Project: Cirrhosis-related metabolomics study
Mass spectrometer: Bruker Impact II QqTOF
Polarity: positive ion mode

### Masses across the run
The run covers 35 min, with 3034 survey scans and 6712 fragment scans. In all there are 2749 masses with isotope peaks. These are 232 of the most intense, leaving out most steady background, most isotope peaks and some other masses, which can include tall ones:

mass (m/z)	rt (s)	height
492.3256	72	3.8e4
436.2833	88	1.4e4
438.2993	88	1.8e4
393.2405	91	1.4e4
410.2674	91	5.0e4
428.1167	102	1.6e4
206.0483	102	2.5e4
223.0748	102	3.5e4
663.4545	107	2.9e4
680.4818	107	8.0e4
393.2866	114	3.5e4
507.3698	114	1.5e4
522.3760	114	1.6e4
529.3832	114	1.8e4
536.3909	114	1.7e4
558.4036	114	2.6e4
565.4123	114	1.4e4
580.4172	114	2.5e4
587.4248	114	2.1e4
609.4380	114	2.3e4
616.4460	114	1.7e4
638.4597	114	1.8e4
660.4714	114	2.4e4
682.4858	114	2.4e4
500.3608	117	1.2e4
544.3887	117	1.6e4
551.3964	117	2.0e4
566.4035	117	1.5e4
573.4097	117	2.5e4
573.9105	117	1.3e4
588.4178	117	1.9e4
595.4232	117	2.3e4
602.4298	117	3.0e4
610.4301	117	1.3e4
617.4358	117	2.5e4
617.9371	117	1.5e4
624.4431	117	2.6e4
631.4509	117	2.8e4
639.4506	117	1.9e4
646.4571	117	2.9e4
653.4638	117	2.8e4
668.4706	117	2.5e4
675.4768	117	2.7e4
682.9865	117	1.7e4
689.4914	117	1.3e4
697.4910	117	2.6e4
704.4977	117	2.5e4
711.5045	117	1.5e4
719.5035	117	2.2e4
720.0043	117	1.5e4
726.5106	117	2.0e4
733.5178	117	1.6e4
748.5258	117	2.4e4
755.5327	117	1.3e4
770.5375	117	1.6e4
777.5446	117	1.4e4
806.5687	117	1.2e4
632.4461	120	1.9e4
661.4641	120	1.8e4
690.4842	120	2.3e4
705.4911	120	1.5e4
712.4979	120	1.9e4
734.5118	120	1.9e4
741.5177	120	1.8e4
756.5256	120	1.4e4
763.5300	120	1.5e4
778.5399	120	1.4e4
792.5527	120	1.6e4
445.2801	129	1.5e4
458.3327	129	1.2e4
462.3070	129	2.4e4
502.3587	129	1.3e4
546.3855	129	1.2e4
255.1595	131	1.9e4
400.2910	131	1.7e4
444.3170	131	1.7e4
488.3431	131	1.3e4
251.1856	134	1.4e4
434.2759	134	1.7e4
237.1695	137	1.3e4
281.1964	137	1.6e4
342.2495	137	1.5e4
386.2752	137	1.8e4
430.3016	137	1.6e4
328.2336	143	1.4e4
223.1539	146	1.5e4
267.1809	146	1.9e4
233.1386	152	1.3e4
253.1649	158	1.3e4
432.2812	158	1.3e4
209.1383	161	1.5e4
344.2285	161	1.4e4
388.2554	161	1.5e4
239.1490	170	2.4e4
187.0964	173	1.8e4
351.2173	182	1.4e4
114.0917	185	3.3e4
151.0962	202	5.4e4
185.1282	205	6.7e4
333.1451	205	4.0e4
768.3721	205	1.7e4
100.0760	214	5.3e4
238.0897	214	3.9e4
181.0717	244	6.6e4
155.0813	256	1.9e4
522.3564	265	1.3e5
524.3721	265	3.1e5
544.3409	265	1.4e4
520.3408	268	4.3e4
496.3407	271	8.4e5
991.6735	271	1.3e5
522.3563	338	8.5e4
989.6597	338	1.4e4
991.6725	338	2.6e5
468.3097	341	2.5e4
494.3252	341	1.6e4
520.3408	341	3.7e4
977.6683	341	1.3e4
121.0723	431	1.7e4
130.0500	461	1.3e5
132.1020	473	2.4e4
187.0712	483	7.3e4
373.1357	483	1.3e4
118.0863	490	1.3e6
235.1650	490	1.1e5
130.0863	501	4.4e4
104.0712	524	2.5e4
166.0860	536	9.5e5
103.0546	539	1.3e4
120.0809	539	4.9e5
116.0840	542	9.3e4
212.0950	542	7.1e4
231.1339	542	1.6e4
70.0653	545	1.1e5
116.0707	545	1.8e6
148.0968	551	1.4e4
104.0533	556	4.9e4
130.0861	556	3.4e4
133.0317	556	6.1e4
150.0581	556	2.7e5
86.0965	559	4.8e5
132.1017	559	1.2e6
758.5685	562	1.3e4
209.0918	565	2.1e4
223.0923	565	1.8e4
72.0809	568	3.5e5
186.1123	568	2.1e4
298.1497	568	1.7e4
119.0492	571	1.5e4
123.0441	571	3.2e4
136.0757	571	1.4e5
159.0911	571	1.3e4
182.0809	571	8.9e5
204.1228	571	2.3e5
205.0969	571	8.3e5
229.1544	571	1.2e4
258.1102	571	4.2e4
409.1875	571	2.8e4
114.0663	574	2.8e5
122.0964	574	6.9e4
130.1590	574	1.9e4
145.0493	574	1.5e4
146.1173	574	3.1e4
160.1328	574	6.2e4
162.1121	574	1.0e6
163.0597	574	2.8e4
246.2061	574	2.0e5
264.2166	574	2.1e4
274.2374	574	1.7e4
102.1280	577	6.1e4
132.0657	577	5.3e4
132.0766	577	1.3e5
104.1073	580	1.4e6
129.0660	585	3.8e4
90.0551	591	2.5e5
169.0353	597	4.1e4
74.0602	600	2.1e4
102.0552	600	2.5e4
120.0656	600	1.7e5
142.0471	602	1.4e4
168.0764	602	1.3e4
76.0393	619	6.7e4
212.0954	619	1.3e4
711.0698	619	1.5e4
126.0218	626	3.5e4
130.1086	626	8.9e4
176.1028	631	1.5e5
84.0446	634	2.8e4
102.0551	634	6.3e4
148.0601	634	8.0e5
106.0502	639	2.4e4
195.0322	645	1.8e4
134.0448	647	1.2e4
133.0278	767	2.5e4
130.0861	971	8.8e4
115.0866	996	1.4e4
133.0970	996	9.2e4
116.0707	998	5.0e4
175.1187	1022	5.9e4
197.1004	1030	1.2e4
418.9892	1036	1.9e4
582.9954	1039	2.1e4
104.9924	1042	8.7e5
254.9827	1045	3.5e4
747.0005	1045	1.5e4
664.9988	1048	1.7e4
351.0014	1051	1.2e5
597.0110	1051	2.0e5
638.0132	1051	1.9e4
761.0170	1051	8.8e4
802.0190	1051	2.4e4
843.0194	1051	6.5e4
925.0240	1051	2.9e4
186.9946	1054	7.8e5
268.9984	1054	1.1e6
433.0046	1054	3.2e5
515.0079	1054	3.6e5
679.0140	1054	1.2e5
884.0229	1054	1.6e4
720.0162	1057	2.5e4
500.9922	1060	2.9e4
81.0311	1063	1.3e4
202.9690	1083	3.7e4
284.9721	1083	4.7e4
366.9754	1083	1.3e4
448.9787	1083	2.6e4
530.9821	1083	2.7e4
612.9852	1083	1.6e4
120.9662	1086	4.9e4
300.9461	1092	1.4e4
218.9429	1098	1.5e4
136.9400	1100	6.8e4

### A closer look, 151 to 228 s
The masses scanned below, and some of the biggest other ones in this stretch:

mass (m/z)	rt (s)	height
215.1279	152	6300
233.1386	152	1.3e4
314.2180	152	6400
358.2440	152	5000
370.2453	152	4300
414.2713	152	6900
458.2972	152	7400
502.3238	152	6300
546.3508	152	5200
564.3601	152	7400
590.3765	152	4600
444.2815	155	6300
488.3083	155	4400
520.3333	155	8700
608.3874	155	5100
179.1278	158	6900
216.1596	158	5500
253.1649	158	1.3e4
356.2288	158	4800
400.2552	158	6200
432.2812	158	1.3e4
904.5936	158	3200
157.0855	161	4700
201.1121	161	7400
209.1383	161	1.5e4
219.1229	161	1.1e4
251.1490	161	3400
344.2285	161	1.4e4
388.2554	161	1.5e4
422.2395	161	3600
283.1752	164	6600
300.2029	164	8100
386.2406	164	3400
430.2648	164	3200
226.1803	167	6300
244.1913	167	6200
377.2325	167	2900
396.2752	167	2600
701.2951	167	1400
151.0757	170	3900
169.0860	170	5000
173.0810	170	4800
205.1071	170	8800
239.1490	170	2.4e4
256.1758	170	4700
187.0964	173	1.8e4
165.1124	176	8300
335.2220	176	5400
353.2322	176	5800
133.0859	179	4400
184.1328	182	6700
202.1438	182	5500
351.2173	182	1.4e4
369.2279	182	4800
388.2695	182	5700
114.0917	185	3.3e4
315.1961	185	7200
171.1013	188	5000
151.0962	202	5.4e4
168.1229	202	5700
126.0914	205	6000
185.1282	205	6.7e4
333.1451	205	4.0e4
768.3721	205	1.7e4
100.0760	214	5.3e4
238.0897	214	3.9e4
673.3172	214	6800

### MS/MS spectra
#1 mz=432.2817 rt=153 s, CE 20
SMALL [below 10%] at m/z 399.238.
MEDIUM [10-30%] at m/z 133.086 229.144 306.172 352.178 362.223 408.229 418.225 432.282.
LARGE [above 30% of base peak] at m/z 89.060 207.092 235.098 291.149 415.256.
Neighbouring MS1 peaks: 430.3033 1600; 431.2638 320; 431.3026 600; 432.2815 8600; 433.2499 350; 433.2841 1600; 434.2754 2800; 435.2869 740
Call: Best ion formula, uncertain: C18H42NO10+. This scan alone may not settle the call.
Peaks:
- 432.282 C18H42NO10+ precursor
- 415.256 C18H39O10+ (loss of NH3)
- 235.098 C13H15O4+
- 229.144 C12H21O4+
- 133.086 C6H13O3+
- 89.060 C4H9O2+

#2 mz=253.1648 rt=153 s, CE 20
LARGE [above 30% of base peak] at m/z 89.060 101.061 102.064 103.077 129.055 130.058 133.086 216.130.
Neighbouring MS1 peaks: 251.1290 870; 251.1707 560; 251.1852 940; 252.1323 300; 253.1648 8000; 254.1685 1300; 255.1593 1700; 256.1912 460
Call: Likely formula C11H24O6 ([M+H]+, ion C11H25O6+). This scan alone may not settle the call.
Peaks:
- 133.086 C6H13O3+
- 129.055 C6H9O3+
- 103.077 C5H11O2+
- 101.061 C5H9O2+
- 89.060 C4H9O2+
Chance of each structure for C11H24O6 [M+H]+:
- COCCOCCOCOCCOCCOC (0.19)
- 2,5,8,11,14-Pentaoxahexadecan-16-ol, COCCOCCOCCOCCOCCO (0.04)
- not listed (0.77)

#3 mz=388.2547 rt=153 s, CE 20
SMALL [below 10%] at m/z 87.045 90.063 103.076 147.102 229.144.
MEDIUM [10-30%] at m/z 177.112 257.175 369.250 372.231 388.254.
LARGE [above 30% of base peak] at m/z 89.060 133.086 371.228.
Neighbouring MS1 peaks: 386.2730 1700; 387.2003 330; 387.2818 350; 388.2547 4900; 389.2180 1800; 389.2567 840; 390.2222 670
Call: [M+NH4]+ of C16H34O9, probably Octaethylene glycol, OCCOCCOCCOCCOCCOCCOCCOCCO. Class: Organooxygen compounds.
Peaks:
- 388.254 C16H38NO9+ precursor
- 371.228 C16H35O9+ (loss of NH3)
- 257.175 C14H25O4+
- 177.112 C8H17O4+
- 147.102 C7H15O3+
- 133.086 C6H13O3+
- 103.076 C5H11O2+
- 89.060 C4H9O2+
- 87.045 C4H7O2+
Chance of each structure for C16H34O9 [M+NH4]+:
- Octaethylene glycol, OCCOCCOCCOCCOCCOCCOCCOCCO (0.89)
- not listed (0.11)

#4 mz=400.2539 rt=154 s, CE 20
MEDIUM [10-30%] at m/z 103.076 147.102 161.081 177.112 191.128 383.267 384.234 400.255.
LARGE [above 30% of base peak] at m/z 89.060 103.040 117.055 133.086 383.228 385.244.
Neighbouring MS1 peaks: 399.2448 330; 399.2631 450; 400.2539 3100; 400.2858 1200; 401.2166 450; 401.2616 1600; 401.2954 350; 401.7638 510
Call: Best ion formula, uncertain: C17H38NO9+.
Peaks:
- 400.255 C17H38NO9+ precursor
- 383.228 C17H35O9+ (loss of NH3)
- 191.128 C9H19O4+
- 177.112 C8H17O4+
- 161.081 C7H13O4+
- 147.102 C7H15O3+
- 133.086 C6H13O3+
- 117.055 C5H9O3+
- 103.076 C5H11O2+
- 103.040 C4H7O3+
- 89.060 C4H9O2+
Chance of each structure for C17H34O9 [M+NH4]+:
- CCOCCOCCOCCOCCOCCOCCOCC(=O)OC (0.18)
- CCOC(=O)COCCOCCOCCOCCOCCOCCOC (0.06)
- not listed (0.76)

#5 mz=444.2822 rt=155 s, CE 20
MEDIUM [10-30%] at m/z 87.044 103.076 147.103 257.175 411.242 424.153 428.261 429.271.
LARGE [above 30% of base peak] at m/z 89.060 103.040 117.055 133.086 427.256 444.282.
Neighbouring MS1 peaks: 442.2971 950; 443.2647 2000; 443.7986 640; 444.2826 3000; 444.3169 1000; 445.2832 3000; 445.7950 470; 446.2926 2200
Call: Mass differences fit NH3 to 427.256. Small ions: 89.060 C4H9O2+, 87.044 C4H7O2+.

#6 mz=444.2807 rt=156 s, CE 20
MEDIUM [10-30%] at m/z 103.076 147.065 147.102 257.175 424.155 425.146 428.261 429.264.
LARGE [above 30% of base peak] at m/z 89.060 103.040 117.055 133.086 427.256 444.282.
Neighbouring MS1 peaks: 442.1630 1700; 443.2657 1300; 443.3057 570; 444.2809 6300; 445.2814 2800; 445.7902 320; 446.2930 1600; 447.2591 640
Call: Mass differences fit NH3 to 427.256. Small ions: 89.060 C4H9O2+.

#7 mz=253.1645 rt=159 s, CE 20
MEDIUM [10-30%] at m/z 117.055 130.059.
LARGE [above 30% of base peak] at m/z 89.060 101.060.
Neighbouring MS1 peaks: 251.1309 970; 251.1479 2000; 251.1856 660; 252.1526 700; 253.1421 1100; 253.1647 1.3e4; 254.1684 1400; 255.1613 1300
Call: Best ion formula, uncertain: C11H25O6+.
Peaks:
- 117.055 C5H9O3+
- 101.060 C5H9O2+
- 89.060 C4H9O2+
Chance of each structure for C11H24O6 [M+H]+:
- 1,2,4,5,6-pentamethoxyhexan-3-ol, COCC(OC)C(O)C(OC)C(COC)OC (0.15)
- 1,3,4,5,6-pentamethoxyhexan-2-ol, COCC(O)C(OC)C(OC)C(COC)OC (0.04)
- not listed (0.81)

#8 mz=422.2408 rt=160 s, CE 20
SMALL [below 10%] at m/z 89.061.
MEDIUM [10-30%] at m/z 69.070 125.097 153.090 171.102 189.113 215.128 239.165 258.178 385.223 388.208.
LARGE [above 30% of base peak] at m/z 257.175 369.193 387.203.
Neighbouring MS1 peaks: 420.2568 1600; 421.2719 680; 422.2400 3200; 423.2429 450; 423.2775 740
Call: Mass differences fit H2O + NH3 to 387.203. Small ions: 89.061 C4H9O2+, 69.070 C5H9+.

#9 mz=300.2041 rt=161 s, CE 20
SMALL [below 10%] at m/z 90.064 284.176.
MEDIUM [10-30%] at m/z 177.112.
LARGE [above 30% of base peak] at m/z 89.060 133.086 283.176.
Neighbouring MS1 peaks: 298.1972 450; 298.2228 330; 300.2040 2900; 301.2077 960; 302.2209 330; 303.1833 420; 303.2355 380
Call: Small ions: 89.060 C4H9O2+. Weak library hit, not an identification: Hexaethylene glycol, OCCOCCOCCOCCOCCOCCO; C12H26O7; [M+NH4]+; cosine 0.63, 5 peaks.

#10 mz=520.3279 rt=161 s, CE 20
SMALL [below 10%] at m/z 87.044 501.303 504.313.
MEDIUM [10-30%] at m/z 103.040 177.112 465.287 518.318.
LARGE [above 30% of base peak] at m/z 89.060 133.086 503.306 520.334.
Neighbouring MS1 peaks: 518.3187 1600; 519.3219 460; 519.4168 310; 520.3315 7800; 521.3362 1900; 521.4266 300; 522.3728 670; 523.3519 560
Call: [M+NH4]+ of C22H46O12, probably undecaethylene glycol, OCCOCCOCCOCCOCCOCCOCCOCCOCCOCCOCCO. This scan alone may not settle the call.
Peaks:
- 520.334 C22H50NO12+ precursor
- 503.306 C22H47O12+ (loss of NH3)
- 177.112 C8H17O4+
- 133.086 C6H13O3+
- 103.040 C4H7O3+
- 89.060 C4H9O2+
- 87.044 C4H7O2+
Chance of each structure for C22H46O12 [M+NH4]+:
- undecaethylene glycol, OCCOCCOCCOCCOCCOCCOCCOCCOCCOCCOCCO (0.90)
- not listed (0.10)

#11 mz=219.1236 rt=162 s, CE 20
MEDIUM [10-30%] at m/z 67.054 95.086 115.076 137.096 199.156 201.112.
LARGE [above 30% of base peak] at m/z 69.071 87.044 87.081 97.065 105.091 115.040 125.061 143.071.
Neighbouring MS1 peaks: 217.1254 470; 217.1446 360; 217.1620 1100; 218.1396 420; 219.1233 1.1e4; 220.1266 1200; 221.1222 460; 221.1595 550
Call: Tentatively neopentyl glycol glutarate, CC(C)(CO)COC(=O)CCCC(=O)O (C10H18O5, [M+H]+). Class: Hydroxy acids and derivatives.
Peaks:
- 201.112 C10H17O4+ (loss of H2O)
- 143.071 C7H11O3+ (loss of C3H8O2)
- 137.096 C9H13O+
- 125.061 C7H9O2+
- 115.076 C6H11O2+
- 115.040 C5H7O3+
- 105.091 C5H13O2+
- 97.065 C6H9O+
- 95.086 C7H11+
- 87.081 C5H11O+
- 87.044 C4H7O2+
- 69.071 C5H9+
- 67.054 C5H7+
Chance of each structure for C10H18O5 [M+H]+:
- neopentyl glycol glutarate, CC(C)(CO)COC(=O)CCCC(=O)O (0.59)
- 5-(5-hydroxypentoxy)-5-oxopentanoic acid, O=C(O)CCCC(=O)OCCCCCO (0.04)
- not listed (0.37)

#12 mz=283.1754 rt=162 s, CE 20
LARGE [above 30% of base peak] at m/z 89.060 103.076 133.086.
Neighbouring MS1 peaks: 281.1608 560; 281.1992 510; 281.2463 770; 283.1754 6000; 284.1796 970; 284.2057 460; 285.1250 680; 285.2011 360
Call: [M+H]+ of C12H26O7, probably Hexaethylene glycol, OCCOCCOCCOCCOCCOCCO.
Peaks:
- 133.086 C6H13O3+
- 103.076 C5H11O2+
- 89.060 C4H9O2+
Chance of each structure for C12H26O7 [M+H]+:
- Hexaethylene glycol, OCCOCCOCCOCCOCCOCCO (0.73)
- COCCOCCOCCOCCOCCOCO (0.12)
- not listed (0.15)

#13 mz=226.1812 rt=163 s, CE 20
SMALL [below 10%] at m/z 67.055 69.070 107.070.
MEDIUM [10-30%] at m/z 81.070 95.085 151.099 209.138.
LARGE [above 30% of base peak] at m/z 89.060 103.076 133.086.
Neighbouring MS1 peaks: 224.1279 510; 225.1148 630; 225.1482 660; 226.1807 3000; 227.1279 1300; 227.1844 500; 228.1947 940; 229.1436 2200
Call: Best ion formula, uncertain: C13H24NO2+.
Peaks:
- 103.076 C5H11O2+
- 95.085 C7H11+
- 81.070 C6H9+
- 69.070 C5H9+
- 67.055 C5H7+

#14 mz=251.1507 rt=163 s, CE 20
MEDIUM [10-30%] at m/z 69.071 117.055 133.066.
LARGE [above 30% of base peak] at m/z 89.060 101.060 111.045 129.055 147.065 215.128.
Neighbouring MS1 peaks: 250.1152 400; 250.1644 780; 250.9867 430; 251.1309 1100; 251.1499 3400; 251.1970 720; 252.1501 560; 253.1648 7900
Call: Mass differences fit 2 H2O to 215.128. Small ions: 89.060 C4H9O2+, 69.071 C5H9+. Ranked ion formulas (unconfirmed): C11H23O6+ 0.40; C12H19N4O2+ 0.10.

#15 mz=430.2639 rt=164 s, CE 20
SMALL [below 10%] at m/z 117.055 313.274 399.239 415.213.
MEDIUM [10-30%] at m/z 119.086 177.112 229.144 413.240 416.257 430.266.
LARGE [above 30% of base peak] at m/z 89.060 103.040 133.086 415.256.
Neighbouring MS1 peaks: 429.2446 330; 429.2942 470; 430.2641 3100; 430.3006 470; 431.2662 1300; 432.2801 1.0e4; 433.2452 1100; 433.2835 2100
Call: Best ion formula, uncertain: C18H40NO10+. This spectrum alone may not be enough to confirm it.
Peaks:
- 430.266 C18H40NO10+ precursor
- 413.240 C18H37O10+ (loss of NH3)
- 229.144 C12H21O4+
- 177.112 C8H17O4+
- 133.086 C6H13O3+
- 119.086 C9H11+
- 117.055 C5H9O3+
- 103.040 C4H7O3+
- 89.060 C4H9O2+

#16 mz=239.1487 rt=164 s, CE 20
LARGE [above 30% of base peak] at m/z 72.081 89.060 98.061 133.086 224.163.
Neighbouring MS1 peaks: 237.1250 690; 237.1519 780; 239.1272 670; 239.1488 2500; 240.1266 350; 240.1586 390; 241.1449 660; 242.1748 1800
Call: Best ion formula, uncertain: C10H23O6+. This scan alone may not settle the call. Much of the strong signal is not assigned to this ion.

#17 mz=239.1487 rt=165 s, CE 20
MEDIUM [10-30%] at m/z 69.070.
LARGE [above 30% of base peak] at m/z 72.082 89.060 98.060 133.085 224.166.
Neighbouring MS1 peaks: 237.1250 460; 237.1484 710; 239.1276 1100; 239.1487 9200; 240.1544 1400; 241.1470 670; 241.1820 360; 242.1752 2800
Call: Likely formula C10H22O6 ([M+H]+, ion C10H23O6+). This scan alone may not settle the call.
Peaks:
- 133.085 C6H13O3+
- 89.060 C4H9O2+
- 69.070 C5H9+
Chance of each structure for C10H22O6 [M+H]+:
- pentaethylene glycol, OCCOCCOCCOCCOCCO (0.36)
- not listed (0.64)

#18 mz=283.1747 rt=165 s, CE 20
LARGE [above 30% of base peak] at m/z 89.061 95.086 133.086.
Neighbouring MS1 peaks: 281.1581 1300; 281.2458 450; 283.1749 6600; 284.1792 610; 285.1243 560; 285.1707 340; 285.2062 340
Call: Best ion formula, uncertain: C12H27O7+.
Peaks:
- 133.086 C6H13O3+
- 95.086 C7H11+
- 89.061 C4H9O2+
Chance of each structure for C12H26O7 [M+H]+:
- Hexaethylene glycol, OCCOCCOCCOCCOCCOCCO (0.44)
- not listed (0.56)

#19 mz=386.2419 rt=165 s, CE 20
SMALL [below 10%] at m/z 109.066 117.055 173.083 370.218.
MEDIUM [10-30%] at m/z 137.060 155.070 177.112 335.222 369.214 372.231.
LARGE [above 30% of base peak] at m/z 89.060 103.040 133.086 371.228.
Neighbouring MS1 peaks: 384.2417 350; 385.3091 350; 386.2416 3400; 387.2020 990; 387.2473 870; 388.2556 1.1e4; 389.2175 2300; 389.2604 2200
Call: Best ion formula, uncertain: C16H36NO9+. This spectrum alone may not be enough to confirm it.
Peaks:
- 369.214 C16H33O9+ (loss of NH3)
- 177.112 C8H17O4+
- 173.083 C8H13O4+
- 155.070 C8H11O3+
- 137.060 C8H9O2+
- 133.086 C6H13O3+
- 117.055 C5H9O3+
- 109.066 C7H9O+
- 103.040 C4H7O3+
- 89.060 C4H9O2+

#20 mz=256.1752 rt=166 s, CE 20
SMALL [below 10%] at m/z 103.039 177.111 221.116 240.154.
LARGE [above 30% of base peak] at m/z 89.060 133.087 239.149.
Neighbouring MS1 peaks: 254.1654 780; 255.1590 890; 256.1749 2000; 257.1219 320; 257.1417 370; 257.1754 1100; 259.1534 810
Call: Elutes with scan 17, and together they fit one molecule, C10H22O6, as [M+H]+ there and [M+NH4]+ here. pentaethylene glycol, OCCOCCOCCOCCOCCO; C10H22O6, [M+NH4]+. No standard was run.
Peaks:
- 239.149 C10H23O6+ (loss of NH3)
- 177.111 C8H17O4+
- 133.087 C6H13O3+
- 103.039 C4H7O3+
- 89.060 C4H9O2+
Chance of each structure for C10H22O6 [M+NH4]+:
- pentaethylene glycol, OCCOCCOCCOCCOCCO (0.90)
- not listed (0.10)

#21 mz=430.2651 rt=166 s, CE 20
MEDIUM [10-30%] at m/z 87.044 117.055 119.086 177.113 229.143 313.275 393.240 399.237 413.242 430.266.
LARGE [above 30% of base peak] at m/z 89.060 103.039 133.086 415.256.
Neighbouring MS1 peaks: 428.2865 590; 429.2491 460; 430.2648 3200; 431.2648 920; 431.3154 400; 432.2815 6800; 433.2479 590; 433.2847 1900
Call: Best ion formula, uncertain: C18H40NO10+. This spectrum alone may not be enough to confirm it.
Peaks:
- 430.266 C18H40NO10+ precursor
- 413.242 C18H37O10+ (loss of NH3)
- 229.143 C12H21O4+
- 177.113 C8H17O4+
- 133.086 C6H13O3+
- 119.086 C9H11+
- 117.055 C5H9O3+
- 103.039 C4H7O3+
- 89.060 C4H9O2+
- 87.044 C4H7O2+

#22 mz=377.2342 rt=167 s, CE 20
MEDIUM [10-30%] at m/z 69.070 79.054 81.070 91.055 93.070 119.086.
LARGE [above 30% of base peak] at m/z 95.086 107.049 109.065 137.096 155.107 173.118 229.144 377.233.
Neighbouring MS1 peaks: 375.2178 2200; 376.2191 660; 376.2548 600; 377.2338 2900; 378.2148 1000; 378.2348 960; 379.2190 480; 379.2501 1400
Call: Ranked ion formulas (unconfirmed): C22H33O5+ 0.80; C19H37O5S+ 0.12. If C22H33O5+: fragment formulas: 229.144 C12H21O4+, 173.118 C9H17O3+, 155.107 C9H15O2+, 137.096 C9H13O+, 119.086 C9H11+, 109.065 C7H9O+, 107.049 C7H7O+, 95.086 C7H11+, 93.070 C7H9+, 91.055 C7H7+, 81.070 C6H9+, 79.054 C6H7+, 69.070 C5H9+.

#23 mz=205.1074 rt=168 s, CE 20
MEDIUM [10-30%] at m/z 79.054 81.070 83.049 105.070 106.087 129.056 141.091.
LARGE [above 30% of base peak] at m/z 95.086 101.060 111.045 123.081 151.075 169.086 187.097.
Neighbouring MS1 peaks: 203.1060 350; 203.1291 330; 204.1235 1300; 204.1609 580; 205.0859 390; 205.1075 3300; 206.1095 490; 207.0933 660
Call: Likely formula C9H16O5 ([M+H]+, ion C9H17O5+). This scan alone may not settle the call.
Peaks:
- 187.097 C9H15O4+ (loss of H2O)
- 169.086 C9H13O3+ (loss of 2 H2O)
- 151.075 C9H11O2+ (loss of 3 H2O)
- 141.091 C8H13O2+ (loss of CH2O2 + H2O)
- 129.056 C6H9O3+ (loss of C3H8O2)
- 123.081 C8H11O+
- 111.045 C6H7O2+
- 105.070 C8H9+
- 101.060 C5H9O2+
- 95.086 C7H11+
- 83.049 C5H7O+
- 81.070 C6H9+
- 79.054 C6H7+

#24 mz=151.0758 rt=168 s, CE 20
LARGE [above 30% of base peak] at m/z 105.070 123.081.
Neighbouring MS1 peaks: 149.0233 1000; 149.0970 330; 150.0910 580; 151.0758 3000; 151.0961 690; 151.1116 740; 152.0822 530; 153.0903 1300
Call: Comes out with scan 23, whose fragments include this mass, so it may be a piece formed before the scan. Going by this scan only: Composition C9H11O2+; not identified further.
Peaks:
- 123.081 C8H11O+ (loss of CO)
- 105.070 C8H9+ (loss of CH2O2)

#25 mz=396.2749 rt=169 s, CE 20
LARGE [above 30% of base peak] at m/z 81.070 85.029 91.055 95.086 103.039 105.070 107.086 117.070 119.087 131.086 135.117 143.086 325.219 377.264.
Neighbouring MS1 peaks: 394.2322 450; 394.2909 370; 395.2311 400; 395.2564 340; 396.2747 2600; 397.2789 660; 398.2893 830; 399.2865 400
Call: Likely formula C22H34O5 ([M+NH4]+, ion C22H38NO5+). This scan alone may not settle the call.
Peaks:
- 325.219 C22H29O2+
- 143.086 C11H11+
- 135.117 C10H15+
- 131.086 C10H11+
- 119.087 C9H11+
- 117.070 C9H9+
- 107.086 C8H11+
- 105.070 C8H9+
- 103.039 C4H7O3+
- 95.086 C7H11+
- 91.055 C7H7+
- 85.029 C4H5O2+
- 81.070 C6H9+

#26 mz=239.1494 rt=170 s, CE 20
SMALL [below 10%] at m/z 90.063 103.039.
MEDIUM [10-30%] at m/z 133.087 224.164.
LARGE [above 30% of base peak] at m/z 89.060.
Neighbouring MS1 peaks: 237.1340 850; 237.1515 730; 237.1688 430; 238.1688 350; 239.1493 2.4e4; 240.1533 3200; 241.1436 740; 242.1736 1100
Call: Comes out with scan 20, and together they fit one molecule, C10H22O6, as [M+NH4]+ there and [M+H]+ here. Tentatively pentaethylene glycol, OCCOCCOCCOCCOCCO (C10H22O6, [M+H]+).
Peaks:
- 133.087 C6H13O3+
- 103.039 C4H7O3+
- 89.060 C4H9O2+
Chance of each structure for C10H22O6 [M+H]+:
- pentaethylene glycol, OCCOCCOCCOCCOCCO (0.65)
- not listed (0.35)

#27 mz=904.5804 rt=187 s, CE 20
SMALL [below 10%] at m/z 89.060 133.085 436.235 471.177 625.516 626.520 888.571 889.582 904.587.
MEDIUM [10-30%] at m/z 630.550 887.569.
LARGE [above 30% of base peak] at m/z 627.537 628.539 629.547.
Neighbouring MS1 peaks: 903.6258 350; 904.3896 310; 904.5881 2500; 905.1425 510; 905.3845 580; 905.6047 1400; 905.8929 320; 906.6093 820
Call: Composition C47H87NO13P+; not identified further.
Peaks:
- 904.587 C47H87NO13P+ precursor
- 887.569 C47H84O13P+ (loss of NH3)
- 628.539 C37H75NO4P+
- 627.537 C41H71O4+

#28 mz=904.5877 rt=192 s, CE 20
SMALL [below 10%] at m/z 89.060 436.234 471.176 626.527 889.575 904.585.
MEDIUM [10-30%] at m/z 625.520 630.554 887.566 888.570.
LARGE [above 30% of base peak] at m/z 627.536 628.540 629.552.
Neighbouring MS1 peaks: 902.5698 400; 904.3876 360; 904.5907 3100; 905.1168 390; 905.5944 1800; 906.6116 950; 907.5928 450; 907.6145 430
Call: Composition C47H87NO13P+; not identified further.
Peaks:
- 904.585 C47H87NO13P+ precursor
- 888.570 C46H83NO13P+ (loss of CH4)
- 887.566 C47H84O13P+ (loss of NH3)
- 629.552 C41H73O4+
- 627.536 C41H71O4+

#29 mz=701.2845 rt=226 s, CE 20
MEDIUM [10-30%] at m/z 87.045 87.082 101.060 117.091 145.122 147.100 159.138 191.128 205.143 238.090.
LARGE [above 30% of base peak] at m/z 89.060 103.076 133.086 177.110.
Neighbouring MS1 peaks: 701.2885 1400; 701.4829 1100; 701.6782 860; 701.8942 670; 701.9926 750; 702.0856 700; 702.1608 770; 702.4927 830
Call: Small ions: 89.060 C4H9O2+, 87.045 C4H7O2+. The spectrum may be mixed.

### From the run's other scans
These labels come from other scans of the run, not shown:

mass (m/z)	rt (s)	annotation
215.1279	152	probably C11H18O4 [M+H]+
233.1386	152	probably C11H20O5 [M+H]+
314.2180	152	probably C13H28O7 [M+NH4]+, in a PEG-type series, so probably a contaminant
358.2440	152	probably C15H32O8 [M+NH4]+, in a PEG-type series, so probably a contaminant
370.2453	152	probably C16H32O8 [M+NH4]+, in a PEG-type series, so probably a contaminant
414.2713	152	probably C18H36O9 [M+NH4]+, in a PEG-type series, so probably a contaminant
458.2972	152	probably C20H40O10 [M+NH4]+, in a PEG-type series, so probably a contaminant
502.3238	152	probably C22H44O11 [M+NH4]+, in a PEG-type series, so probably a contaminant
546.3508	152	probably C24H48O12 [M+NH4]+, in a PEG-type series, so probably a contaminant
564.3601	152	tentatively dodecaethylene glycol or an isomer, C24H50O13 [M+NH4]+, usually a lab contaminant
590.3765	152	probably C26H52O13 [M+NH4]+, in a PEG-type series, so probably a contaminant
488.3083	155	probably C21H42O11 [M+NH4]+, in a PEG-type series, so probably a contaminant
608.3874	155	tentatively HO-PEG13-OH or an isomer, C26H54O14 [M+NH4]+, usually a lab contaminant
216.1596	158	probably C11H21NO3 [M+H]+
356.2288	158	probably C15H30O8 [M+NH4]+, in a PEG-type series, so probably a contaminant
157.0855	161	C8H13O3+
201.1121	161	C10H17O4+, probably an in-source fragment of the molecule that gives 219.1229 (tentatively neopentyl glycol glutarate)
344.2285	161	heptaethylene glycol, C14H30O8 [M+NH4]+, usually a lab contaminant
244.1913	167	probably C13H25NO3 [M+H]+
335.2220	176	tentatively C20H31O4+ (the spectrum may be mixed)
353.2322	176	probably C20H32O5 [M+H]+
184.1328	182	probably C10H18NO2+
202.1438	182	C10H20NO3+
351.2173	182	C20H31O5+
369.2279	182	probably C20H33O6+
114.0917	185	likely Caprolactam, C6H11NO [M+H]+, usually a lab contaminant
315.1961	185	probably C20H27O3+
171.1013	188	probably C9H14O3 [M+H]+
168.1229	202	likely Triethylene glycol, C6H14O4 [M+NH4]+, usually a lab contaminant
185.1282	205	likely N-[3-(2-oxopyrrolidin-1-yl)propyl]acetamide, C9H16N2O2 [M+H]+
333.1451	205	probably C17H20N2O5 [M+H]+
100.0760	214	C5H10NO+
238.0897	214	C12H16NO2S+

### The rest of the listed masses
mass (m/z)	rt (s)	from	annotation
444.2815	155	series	probably an ethoxylated polymer, in a series 44.026 Da apart in neutral mass
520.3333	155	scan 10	likely undecaethylene glycol, C22H46O12 [M+NH4]+, usually a lab contaminant
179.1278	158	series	probably an ethoxylated polymer, in a series 44.026 Da apart in neutral mass
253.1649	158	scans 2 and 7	probably C11H24O6 [M+H]+
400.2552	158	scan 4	tentatively C17H38NO9+, in a PEG-type series, so probably a contaminant
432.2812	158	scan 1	tentatively C18H42NO10+, in a PEG-type series, so probably a contaminant
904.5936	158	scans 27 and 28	C47H87NO13P+
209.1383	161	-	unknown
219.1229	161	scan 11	tentatively neopentyl glycol glutarate, C10H18O5 [M+H]+
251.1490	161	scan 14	unknown
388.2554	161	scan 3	likely Octaethylene glycol, C16H34O9 [M+NH4]+, usually a lab contaminant
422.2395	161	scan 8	unknown
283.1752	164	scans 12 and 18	likely Hexaethylene glycol, C12H26O7 [M+H]+, usually a lab contaminant
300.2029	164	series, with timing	probably [M+NH4]+ of the molecule that gives 283.1752 (likely Hexaethylene glycol), usually a lab contaminant
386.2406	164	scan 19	tentatively C16H36NO9+
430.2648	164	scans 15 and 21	tentatively C18H40NO10+
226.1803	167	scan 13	tentatively C13H24NO2+
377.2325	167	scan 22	unknown
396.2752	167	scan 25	probably C22H34O5 [M+NH4]+
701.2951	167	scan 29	unknown
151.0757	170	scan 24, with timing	C9H11O2+, probably an in-source fragment of the molecule that gives 205.1071 (C9H16O5)
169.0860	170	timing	probably [M+H-2H2O]+ of the molecule that gives 205.1071 (C9H16O5)
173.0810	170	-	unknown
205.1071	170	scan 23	probably C9H16O5 [M+H]+
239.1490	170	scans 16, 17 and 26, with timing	probably [M+H]+ of the molecule that gives 256.1758 (pentaethylene glycol), usually a lab contaminant
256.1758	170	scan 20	pentaethylene glycol, C10H22O6 [M+NH4]+, usually a lab contaminant
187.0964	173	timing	probably [M+H-H2O]+ of the molecule that gives 205.1071 (C9H16O5)
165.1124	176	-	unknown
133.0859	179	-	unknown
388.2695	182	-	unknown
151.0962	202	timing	probably [M+H]+ of the molecule that gives 168.1229 (likely Triethylene glycol), usually a lab contaminant
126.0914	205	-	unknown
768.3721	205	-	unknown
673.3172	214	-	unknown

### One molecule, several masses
- At 161 s, 2 masses probably come from one molecule, tentatively neopentyl glycol glutarate (C10H18O5): 219.1229 [M+H]+ and 201.1121 fragment.
- At 164 s, 2 masses probably come from one molecule, likely Hexaethylene glycol (C12H26O7), usually a lab contaminant: 283.1752 [M+H]+ and 300.2029 [M+NH4]+.
- At 170 s, 2 masses probably come from one molecule, pentaethylene glycol (C10H22O6), usually a lab contaminant: 256.1758 [M+NH4]+ and 239.1490 [M+H]+.
- At 170 s, 4 masses probably come from one molecule, C9H16O5: 205.1071 [M+H]+, 187.0964 [M+H-H2O]+, 169.0860 [M+H-2H2O]+ and 151.0757 fragment.
- At 202 s, 2 masses probably come from one molecule, likely Triethylene glycol (C6H14O4), usually a lab contaminant: 168.1229 [M+NH4]+ and 151.0962 [M+H]+.